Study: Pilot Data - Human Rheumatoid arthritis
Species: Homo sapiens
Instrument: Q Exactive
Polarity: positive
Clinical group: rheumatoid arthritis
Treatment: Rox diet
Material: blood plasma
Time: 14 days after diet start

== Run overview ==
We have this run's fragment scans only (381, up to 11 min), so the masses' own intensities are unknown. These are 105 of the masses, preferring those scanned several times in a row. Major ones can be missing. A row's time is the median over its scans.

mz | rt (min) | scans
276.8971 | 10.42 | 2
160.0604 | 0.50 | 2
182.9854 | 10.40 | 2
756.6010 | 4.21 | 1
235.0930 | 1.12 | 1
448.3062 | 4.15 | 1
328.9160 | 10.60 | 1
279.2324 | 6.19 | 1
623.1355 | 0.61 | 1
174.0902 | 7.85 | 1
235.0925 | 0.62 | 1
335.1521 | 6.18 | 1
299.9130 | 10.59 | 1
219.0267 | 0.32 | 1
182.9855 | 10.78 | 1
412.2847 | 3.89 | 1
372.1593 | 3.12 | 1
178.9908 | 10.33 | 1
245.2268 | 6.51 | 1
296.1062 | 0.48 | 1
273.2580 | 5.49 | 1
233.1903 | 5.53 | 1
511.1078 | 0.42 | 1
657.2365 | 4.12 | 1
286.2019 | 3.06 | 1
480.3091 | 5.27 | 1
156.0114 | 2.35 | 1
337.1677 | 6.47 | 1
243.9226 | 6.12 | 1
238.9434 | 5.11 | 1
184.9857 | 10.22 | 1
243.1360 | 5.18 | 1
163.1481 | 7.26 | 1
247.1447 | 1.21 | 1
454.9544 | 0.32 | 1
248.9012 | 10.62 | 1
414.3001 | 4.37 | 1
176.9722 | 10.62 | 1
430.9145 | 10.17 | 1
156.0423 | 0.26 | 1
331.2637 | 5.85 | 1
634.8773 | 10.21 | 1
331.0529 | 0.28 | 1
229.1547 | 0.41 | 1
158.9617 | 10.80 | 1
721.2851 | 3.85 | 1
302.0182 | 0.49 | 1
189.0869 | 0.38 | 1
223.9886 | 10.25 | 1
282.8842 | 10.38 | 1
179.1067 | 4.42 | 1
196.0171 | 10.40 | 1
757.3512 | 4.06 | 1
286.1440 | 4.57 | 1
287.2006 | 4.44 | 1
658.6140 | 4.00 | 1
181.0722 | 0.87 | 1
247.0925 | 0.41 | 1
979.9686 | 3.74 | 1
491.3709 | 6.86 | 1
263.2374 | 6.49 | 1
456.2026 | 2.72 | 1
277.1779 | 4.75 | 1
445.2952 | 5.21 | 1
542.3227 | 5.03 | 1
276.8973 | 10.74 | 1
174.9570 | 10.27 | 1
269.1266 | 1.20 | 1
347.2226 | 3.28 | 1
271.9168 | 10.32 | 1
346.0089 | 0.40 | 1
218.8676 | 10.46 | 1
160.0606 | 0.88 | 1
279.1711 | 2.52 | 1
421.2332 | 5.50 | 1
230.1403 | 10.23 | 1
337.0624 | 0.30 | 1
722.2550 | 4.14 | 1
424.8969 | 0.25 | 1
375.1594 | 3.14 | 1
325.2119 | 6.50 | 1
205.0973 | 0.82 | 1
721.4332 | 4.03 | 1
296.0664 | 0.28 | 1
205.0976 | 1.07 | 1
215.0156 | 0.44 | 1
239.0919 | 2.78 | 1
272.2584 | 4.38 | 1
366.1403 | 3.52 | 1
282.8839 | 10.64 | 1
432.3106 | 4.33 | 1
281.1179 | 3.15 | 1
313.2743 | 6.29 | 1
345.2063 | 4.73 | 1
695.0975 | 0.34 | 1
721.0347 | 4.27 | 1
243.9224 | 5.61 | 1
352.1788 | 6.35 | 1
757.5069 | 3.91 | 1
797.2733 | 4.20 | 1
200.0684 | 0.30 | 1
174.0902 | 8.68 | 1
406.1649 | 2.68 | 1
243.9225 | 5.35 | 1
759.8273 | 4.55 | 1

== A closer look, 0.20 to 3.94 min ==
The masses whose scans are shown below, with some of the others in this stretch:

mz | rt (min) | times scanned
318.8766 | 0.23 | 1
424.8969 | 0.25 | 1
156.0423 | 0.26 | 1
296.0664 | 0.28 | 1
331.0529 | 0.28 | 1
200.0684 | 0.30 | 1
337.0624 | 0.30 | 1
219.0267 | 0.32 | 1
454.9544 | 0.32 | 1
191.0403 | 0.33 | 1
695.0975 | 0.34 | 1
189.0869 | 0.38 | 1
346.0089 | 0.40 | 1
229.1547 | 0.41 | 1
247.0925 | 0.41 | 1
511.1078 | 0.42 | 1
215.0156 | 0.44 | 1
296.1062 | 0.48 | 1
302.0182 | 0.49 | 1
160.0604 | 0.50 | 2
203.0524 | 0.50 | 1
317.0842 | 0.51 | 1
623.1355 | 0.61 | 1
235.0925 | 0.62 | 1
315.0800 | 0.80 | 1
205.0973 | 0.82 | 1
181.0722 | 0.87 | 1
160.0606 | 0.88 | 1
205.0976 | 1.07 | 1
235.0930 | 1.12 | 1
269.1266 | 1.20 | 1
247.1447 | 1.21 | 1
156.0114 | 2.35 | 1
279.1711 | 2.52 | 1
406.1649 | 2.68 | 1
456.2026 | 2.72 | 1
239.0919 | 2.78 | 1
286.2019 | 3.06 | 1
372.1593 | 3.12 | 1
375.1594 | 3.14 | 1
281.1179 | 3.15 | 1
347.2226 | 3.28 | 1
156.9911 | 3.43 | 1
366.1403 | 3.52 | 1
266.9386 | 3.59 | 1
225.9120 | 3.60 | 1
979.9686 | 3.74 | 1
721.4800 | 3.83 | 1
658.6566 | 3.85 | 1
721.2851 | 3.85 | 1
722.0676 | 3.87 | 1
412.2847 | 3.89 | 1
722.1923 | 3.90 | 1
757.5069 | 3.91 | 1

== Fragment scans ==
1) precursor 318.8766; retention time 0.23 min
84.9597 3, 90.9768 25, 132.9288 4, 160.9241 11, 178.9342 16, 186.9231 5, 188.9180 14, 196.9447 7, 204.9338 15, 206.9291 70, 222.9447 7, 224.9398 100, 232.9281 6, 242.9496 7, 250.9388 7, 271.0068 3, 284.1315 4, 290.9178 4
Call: Reads as inorganic or metal-containing ion.

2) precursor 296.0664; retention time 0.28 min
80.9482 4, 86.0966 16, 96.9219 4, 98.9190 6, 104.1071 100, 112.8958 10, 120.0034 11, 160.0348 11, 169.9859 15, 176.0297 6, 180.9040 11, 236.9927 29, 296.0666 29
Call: [M+K]+ of C8H20NO6P, probably Glycero-3-phosphocholine, C[N+](C)(C)CCOP(=O)([O-])OCC(O)CO.
Annotated peaks:
  86.0966 C5H12N+
  104.1071 C5H14NO+ choline
  236.9927 C5H11KO6P+
  296.0666 C8H20KNO6P+ (precursor)
Chance of each structure for C8H20NO6P [M+K]+:
  Glycero-3-phosphocholine, C[N+](C)(C)CCOP(=O)([O-])OCC(O)CO: 0.79
  something else: 0.21

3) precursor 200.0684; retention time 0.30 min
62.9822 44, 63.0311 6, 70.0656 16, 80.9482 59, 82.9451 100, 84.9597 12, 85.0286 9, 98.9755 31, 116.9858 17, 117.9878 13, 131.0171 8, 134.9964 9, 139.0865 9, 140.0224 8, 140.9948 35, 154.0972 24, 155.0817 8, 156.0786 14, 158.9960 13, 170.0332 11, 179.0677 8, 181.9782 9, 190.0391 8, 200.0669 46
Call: Ion formula C7H15KNO3+; adduct and structure open. This ion alone may not settle the call.

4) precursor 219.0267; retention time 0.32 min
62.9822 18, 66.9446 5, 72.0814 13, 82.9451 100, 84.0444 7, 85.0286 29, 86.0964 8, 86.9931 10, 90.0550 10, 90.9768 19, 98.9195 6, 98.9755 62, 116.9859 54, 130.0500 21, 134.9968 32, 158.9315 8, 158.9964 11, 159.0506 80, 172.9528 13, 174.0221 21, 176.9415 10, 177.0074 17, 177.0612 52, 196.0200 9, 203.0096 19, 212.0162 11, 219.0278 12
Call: Small ions: 130.0500 C5H8NO3+, 90.0550 C3H8NO2+, 85.0286 C4H5O2+, 84.0444 C4H6NO+.

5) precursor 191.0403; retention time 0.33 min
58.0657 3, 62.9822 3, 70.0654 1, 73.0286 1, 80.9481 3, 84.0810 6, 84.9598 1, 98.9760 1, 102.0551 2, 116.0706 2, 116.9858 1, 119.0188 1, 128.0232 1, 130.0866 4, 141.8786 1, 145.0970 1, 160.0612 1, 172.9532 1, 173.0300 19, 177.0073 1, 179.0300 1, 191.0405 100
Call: Mass differences fit H2O to 173.0300.

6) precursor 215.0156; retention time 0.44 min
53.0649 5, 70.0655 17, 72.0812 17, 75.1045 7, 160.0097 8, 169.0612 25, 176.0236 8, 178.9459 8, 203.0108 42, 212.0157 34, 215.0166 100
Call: No confident match or formula.

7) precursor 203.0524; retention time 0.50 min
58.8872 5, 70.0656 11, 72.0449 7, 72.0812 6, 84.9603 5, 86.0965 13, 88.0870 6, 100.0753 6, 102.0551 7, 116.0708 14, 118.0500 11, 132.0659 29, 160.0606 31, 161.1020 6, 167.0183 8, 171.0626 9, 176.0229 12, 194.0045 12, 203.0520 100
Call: No annotation.

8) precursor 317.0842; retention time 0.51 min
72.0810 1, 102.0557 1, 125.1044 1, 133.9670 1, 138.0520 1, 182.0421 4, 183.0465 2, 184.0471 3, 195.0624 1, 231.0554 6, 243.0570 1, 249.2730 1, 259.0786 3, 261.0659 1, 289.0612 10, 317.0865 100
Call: Small ions: 102.0557 C4H8NO2+, 72.0810 C4H10N+.

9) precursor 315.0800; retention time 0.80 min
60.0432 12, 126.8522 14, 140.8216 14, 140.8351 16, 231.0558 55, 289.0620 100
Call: Ion formula C10H16N2NaO8+; adduct and structure open. This ion alone may not settle the call.

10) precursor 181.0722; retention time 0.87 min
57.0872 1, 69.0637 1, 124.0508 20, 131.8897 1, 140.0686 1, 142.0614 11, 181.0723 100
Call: Tentatively Theophylline, Cn1c(=O)c2[nH]cnc2n(C)c1=O or a related isomer (C7H8N4O2, [M+H]+).
Annotated peaks:
  124.0508 C5H6N3O+
  142.0614 C5H8N3O2+
  181.0723 C7H9N4O2+ (precursor)
Chance of each structure for C7H8N4O2 [M+H]+:
  Theophylline, Cn1c(=O)c2[nH]cnc2n(C)c1=O: 0.48
  Paraxanthine, Cn1c(O)nc2ncn(C)c2c1=O: 0.16
  Cn1c2ncnc-2c(O)n(C)c1=O: 0.08
  something else: 0.28

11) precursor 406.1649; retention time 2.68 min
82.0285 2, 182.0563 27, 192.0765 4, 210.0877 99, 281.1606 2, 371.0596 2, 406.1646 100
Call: Best ion formula, uncertain: C19H25ClN5O3+.
Annotated peaks:
  182.0563 C7H8N3O3+
  210.0877 C9H12N3O3+
  406.1646 C19H25ClN5O3+ (precursor)

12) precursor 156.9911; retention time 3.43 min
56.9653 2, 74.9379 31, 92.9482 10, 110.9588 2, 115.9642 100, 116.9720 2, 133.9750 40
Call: Reads as inorganic or metal-containing ion.

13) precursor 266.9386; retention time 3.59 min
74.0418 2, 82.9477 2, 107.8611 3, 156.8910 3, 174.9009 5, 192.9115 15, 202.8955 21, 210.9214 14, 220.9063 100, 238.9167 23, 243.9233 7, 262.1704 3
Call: Reads as inorganic or metal-containing ion.

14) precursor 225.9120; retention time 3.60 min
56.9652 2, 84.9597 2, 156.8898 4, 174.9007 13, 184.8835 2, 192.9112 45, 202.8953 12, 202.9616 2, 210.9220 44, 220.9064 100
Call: Reads as inorganic or metal-containing ion.

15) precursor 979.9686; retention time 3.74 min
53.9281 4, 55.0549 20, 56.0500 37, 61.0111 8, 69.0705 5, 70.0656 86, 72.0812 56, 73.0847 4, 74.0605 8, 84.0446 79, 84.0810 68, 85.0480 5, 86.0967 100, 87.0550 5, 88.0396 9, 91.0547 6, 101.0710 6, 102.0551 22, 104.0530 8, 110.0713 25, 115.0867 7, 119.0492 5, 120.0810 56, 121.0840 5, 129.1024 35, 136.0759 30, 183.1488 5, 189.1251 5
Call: Small ions: 136.0759 C8H10NO+, 129.1024 C6H13N2O+, 120.0810 C8H10N+, 115.0867 C5H11N2O+, 110.0713 C5H8N3+, 102.0551 C4H8NO2+, 101.0710 C4H9N2O+, 91.0547 C7H7+, 88.0396 C3H6NO2+, 86.0967 C5H12N+, 84.0810 C5H10N+, 84.0446 C4H6NO+, 74.0605 C3H8NO+, 72.0812 C4H10N+, 70.0656 C4H8N+, 69.0705 C5H9+, 56.0500 C3H6N+, 55.0549 C4H7+.

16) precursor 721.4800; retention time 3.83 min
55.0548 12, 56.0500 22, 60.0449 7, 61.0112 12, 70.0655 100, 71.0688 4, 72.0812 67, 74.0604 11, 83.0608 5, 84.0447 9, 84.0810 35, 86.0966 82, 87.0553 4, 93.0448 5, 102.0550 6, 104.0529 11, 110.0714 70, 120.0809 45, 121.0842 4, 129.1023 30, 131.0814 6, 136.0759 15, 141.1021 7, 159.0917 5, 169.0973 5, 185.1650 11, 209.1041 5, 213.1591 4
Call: Small ions: 169.0973 C8H13N2O2+, 141.1021 C7H13N2O+, 136.0759 C8H10NO+, 131.0814 C5H11N2O2+, 129.1023 C6H13N2O+, 120.0809 C8H10N+, 110.0714 C5H8N3+, 102.0550 C4H8NO2+, 86.0966 C5H12N+, 84.0810 C5H10N+, 84.0447 C4H6NO+, 83.0608 C4H7N2+, 74.0604 C3H8NO+, 72.0812 C4H10N+, 70.0655 C4H8N+, 60.0449 C2H6NO+, 56.0500 C3H6N+, 55.0548 C4H7+.

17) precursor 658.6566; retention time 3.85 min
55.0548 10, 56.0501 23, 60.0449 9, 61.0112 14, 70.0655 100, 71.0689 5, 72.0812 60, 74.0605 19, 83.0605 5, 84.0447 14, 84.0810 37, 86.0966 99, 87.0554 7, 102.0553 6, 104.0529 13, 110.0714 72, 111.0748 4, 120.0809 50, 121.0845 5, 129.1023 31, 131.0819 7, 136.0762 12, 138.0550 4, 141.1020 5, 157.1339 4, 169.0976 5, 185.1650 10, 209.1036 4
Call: Small ions: 136.0762 C8H10NO+, 131.0819 C5H11N2O2+, 129.1023 C6H13N2O+, 120.0809 C8H10N+, 110.0714 C5H8N3+, 102.0553 C4H8NO2+, 87.0554 C3H7N2O+, 86.0966 C5H12N+, 84.0810 C5H10N+, 84.0447 C4H6NO+, 74.0605 C3H8NO+, 72.0812 C4H10N+, 70.0655 C4H8N+, 60.0449 C2H6NO+, 56.0501 C3H6N+, 55.0548 C4H7+.

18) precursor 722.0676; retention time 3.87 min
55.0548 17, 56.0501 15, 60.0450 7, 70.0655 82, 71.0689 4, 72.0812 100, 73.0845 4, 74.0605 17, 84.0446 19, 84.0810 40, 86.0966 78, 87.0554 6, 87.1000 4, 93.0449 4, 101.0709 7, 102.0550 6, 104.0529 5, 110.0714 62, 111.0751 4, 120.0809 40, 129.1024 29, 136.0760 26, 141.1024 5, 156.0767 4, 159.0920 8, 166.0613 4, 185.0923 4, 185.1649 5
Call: Small ions: 159.0920 C10H11N2+, 136.0760 C8H10NO+, 129.1024 C6H13N2O+, 120.0809 C8H10N+, 110.0714 C5H8N3+, 102.0550 C4H8NO2+, 101.0709 C4H9N2O+, 87.0554 C3H7N2O+, 86.0966 C5H12N+, 84.0810 C5H10N+, 84.0446 C4H6NO+, 74.0605 C3H8NO+, 72.0812 C4H10N+, 70.0655 C4H8N+, 60.0450 C2H6NO+, 56.0501 C3H6N+, 55.0548 C4H7+.

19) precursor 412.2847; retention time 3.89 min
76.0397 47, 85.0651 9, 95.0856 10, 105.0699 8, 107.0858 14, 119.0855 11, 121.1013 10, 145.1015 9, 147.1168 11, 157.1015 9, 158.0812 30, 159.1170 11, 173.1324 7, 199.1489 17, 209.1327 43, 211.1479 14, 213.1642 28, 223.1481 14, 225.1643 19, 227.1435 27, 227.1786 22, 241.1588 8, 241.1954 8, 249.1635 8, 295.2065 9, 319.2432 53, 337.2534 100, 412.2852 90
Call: C26H38NO3+; most likely C26H41NO5 as [M+H-2H2O]+. No structure assigned.
Annotated peaks:
  76.0397 C2H6NO2+
  85.0651 C5H9O+
  95.0856 C7H11+
  105.0699 C8H9+
  107.0858 C8H11+
  119.0855 C9H11+
  121.1013 C9H13+
  145.1015 C11H13+
  147.1168 C11H15+
  157.1015 C12H13+
  158.0812 C7H12NO3+
  159.1170 C12H15+
  173.1324 C13H17+
  199.1489 C15H19+
  209.1327 C16H17+
  211.1479 C16H19+
  213.1642 C16H21+
  223.1481 C17H19+
  225.1643 C17H21+
  227.1435 C16H19O+
  241.1588 C17H21O+
  241.1954 C18H25+
  249.1635 C19H21+
  295.2065 C21H27O+
  319.2432 C24H31+
  337.2534 C24H33O+
  412.2852 C26H38NO3+ (precursor)

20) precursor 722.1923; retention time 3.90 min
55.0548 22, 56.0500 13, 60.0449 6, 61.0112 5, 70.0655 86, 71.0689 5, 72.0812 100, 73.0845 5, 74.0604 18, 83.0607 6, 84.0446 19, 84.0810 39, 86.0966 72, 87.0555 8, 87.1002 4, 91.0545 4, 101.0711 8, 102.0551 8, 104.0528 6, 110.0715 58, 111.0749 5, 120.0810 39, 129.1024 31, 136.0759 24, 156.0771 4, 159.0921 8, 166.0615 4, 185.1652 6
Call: Formula candidates: C26H37N5O17P+, score 0.16. Small ions: 159.0921 C10H11N2+, 136.0759 C8H10NO+, 129.1024 C6H13N2O+, 120.0810 C8H10N+, 110.0715 C5H8N3+, 102.0551 C4H8NO2+, 101.0711 C4H9N2O+, 87.0555 C3H7N2O+, 86.0966 C5H12N+, 84.0810 C5H10N+, 84.0446 C4H6NO+, 83.0607 C4H7N2+, 74.0604 C3H8NO+, 72.0812 C4H10N+, 70.0655 C4H8N+, 60.0449 C2H6NO+, 56.0500 C3H6N+, 55.0548 C4H7+.

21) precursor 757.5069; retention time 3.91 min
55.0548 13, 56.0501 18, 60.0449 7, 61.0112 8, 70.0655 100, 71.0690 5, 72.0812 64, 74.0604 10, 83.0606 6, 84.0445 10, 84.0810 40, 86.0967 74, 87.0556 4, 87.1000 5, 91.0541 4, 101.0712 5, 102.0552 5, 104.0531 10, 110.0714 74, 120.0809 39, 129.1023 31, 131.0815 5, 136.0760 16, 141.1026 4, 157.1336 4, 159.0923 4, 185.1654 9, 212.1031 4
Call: Small ions: 136.0760 C8H10NO+, 129.1023 C6H13N2O+, 120.0809 C8H10N+, 110.0714 C5H8N3+, 86.0967 C5H12N+, 84.0810 C5H10N+, 84.0445 C4H6NO+, 83.0606 C4H7N2+, 74.0604 C3H8NO+, 72.0812 C4H10N+, 70.0655 C4H8N+, 60.0449 C2H6NO+, 56.0501 C3H6N+, 55.0548 C4H7+.

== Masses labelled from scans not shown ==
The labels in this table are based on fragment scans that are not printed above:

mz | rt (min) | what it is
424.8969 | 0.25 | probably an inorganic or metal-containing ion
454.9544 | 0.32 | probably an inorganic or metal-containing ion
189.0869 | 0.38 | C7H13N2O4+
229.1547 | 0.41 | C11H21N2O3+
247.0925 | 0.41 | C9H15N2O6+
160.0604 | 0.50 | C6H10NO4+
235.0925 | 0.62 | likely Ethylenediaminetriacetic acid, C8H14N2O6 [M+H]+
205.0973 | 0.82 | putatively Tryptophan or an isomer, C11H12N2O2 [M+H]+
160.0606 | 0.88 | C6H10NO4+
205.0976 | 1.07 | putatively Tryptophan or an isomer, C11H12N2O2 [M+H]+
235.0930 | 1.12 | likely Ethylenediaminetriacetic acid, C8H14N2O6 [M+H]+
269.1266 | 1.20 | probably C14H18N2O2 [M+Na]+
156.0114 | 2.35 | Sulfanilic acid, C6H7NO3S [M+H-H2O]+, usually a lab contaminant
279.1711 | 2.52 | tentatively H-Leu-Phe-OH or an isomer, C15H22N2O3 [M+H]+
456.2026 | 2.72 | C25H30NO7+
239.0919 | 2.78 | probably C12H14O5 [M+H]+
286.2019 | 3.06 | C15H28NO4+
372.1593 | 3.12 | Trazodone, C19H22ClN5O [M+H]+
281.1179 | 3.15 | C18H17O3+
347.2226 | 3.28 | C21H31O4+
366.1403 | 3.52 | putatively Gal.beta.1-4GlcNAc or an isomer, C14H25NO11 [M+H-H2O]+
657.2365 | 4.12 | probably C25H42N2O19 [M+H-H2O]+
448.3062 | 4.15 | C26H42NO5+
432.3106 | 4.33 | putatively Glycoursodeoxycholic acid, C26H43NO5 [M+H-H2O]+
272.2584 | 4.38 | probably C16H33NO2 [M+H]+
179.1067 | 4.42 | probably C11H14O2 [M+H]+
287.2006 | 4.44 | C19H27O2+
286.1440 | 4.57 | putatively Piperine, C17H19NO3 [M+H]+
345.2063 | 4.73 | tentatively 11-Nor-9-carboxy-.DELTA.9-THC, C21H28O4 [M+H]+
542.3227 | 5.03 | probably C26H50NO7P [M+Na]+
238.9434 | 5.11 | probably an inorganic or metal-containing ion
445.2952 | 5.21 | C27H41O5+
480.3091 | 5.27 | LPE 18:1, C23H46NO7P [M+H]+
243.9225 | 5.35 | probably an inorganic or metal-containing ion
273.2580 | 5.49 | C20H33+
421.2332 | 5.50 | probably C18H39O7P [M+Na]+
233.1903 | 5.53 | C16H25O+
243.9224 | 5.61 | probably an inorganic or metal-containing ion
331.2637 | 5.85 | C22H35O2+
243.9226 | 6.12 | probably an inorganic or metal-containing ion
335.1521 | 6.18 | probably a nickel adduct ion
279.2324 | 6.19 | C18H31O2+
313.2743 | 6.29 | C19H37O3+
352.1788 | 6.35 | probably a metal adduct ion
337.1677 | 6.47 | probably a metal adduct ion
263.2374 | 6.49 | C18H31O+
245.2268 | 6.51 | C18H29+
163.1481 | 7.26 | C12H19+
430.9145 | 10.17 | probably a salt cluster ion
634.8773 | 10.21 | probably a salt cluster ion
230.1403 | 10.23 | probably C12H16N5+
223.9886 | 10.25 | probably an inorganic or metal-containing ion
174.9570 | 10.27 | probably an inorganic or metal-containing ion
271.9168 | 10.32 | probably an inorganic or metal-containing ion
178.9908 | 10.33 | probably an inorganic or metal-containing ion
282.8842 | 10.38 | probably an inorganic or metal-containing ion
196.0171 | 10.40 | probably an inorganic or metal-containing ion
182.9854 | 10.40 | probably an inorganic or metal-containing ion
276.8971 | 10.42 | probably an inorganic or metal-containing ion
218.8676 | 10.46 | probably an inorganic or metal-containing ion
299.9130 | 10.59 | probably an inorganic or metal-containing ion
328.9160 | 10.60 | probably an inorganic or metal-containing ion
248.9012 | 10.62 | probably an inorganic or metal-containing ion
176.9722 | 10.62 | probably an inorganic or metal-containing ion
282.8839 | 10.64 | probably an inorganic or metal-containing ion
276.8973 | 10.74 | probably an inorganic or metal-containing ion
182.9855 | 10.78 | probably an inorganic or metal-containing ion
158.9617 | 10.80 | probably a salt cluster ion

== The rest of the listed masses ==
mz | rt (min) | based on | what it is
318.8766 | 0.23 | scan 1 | probably an inorganic or metal-containing ion
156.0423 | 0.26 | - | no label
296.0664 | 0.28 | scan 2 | likely Glycero-3-phosphocholine, C8H20NO6P [M+K]+
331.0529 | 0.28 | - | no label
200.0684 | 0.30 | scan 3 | probably C7H15KNO3+
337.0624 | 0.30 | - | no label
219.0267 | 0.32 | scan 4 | no label
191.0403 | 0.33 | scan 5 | no label
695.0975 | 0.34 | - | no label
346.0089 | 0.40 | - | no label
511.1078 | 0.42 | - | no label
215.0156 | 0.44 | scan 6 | no label
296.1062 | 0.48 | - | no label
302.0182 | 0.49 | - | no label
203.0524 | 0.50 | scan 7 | no label
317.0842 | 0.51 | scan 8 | no label
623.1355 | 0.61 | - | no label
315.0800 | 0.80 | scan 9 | probably C10H16N2NaO8+
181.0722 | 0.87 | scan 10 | tentatively Theophylline or an isomer, C7H8N4O2 [M+H]+
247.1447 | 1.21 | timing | probably [M+H]+ of the molecule that gives 269.1266 (C14H18N2O2)
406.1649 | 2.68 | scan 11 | tentatively C19H25ClN5O3+
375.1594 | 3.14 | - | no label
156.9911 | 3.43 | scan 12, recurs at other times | probably an inorganic or metal-containing ion (perhaps background, or a peak's tail)
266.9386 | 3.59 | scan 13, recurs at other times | probably an inorganic or metal-containing ion (perhaps background, or a peak's tail)
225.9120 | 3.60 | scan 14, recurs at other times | probably an inorganic or metal-containing ion (perhaps background, or a peak's tail)
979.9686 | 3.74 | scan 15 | no label
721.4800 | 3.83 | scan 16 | no label
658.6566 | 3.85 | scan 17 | no label
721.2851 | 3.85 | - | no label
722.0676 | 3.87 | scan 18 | no label
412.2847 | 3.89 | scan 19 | probably C26H41NO5 [M+H-2H2O]+
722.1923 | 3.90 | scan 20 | no label
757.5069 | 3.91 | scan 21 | no label
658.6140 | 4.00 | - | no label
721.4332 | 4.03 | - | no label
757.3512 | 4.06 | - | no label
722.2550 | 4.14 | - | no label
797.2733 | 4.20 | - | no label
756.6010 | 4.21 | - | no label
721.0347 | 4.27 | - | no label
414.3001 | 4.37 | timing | probably [M+H-2H2O]+ of the molecule that gives 432.3106 (putatively Glycoursodeoxycholic acid)
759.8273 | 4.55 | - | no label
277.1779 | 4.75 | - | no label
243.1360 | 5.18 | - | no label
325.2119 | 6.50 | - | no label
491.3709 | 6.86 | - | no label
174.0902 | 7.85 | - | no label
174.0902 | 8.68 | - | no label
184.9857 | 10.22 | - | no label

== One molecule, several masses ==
- At 1.20 min, 2 masses probably come from one molecule, C14H18N2O2: 269.1266 [M+Na]+ and 247.1447 [M+H]+.
- At 4.33 min, 2 masses probably come from one molecule, putatively Glycoursodeoxycholic acid (C26H43NO5): 432.3106 [M+H-H2O]+ and 414.3001 [M+H-2H2O]+.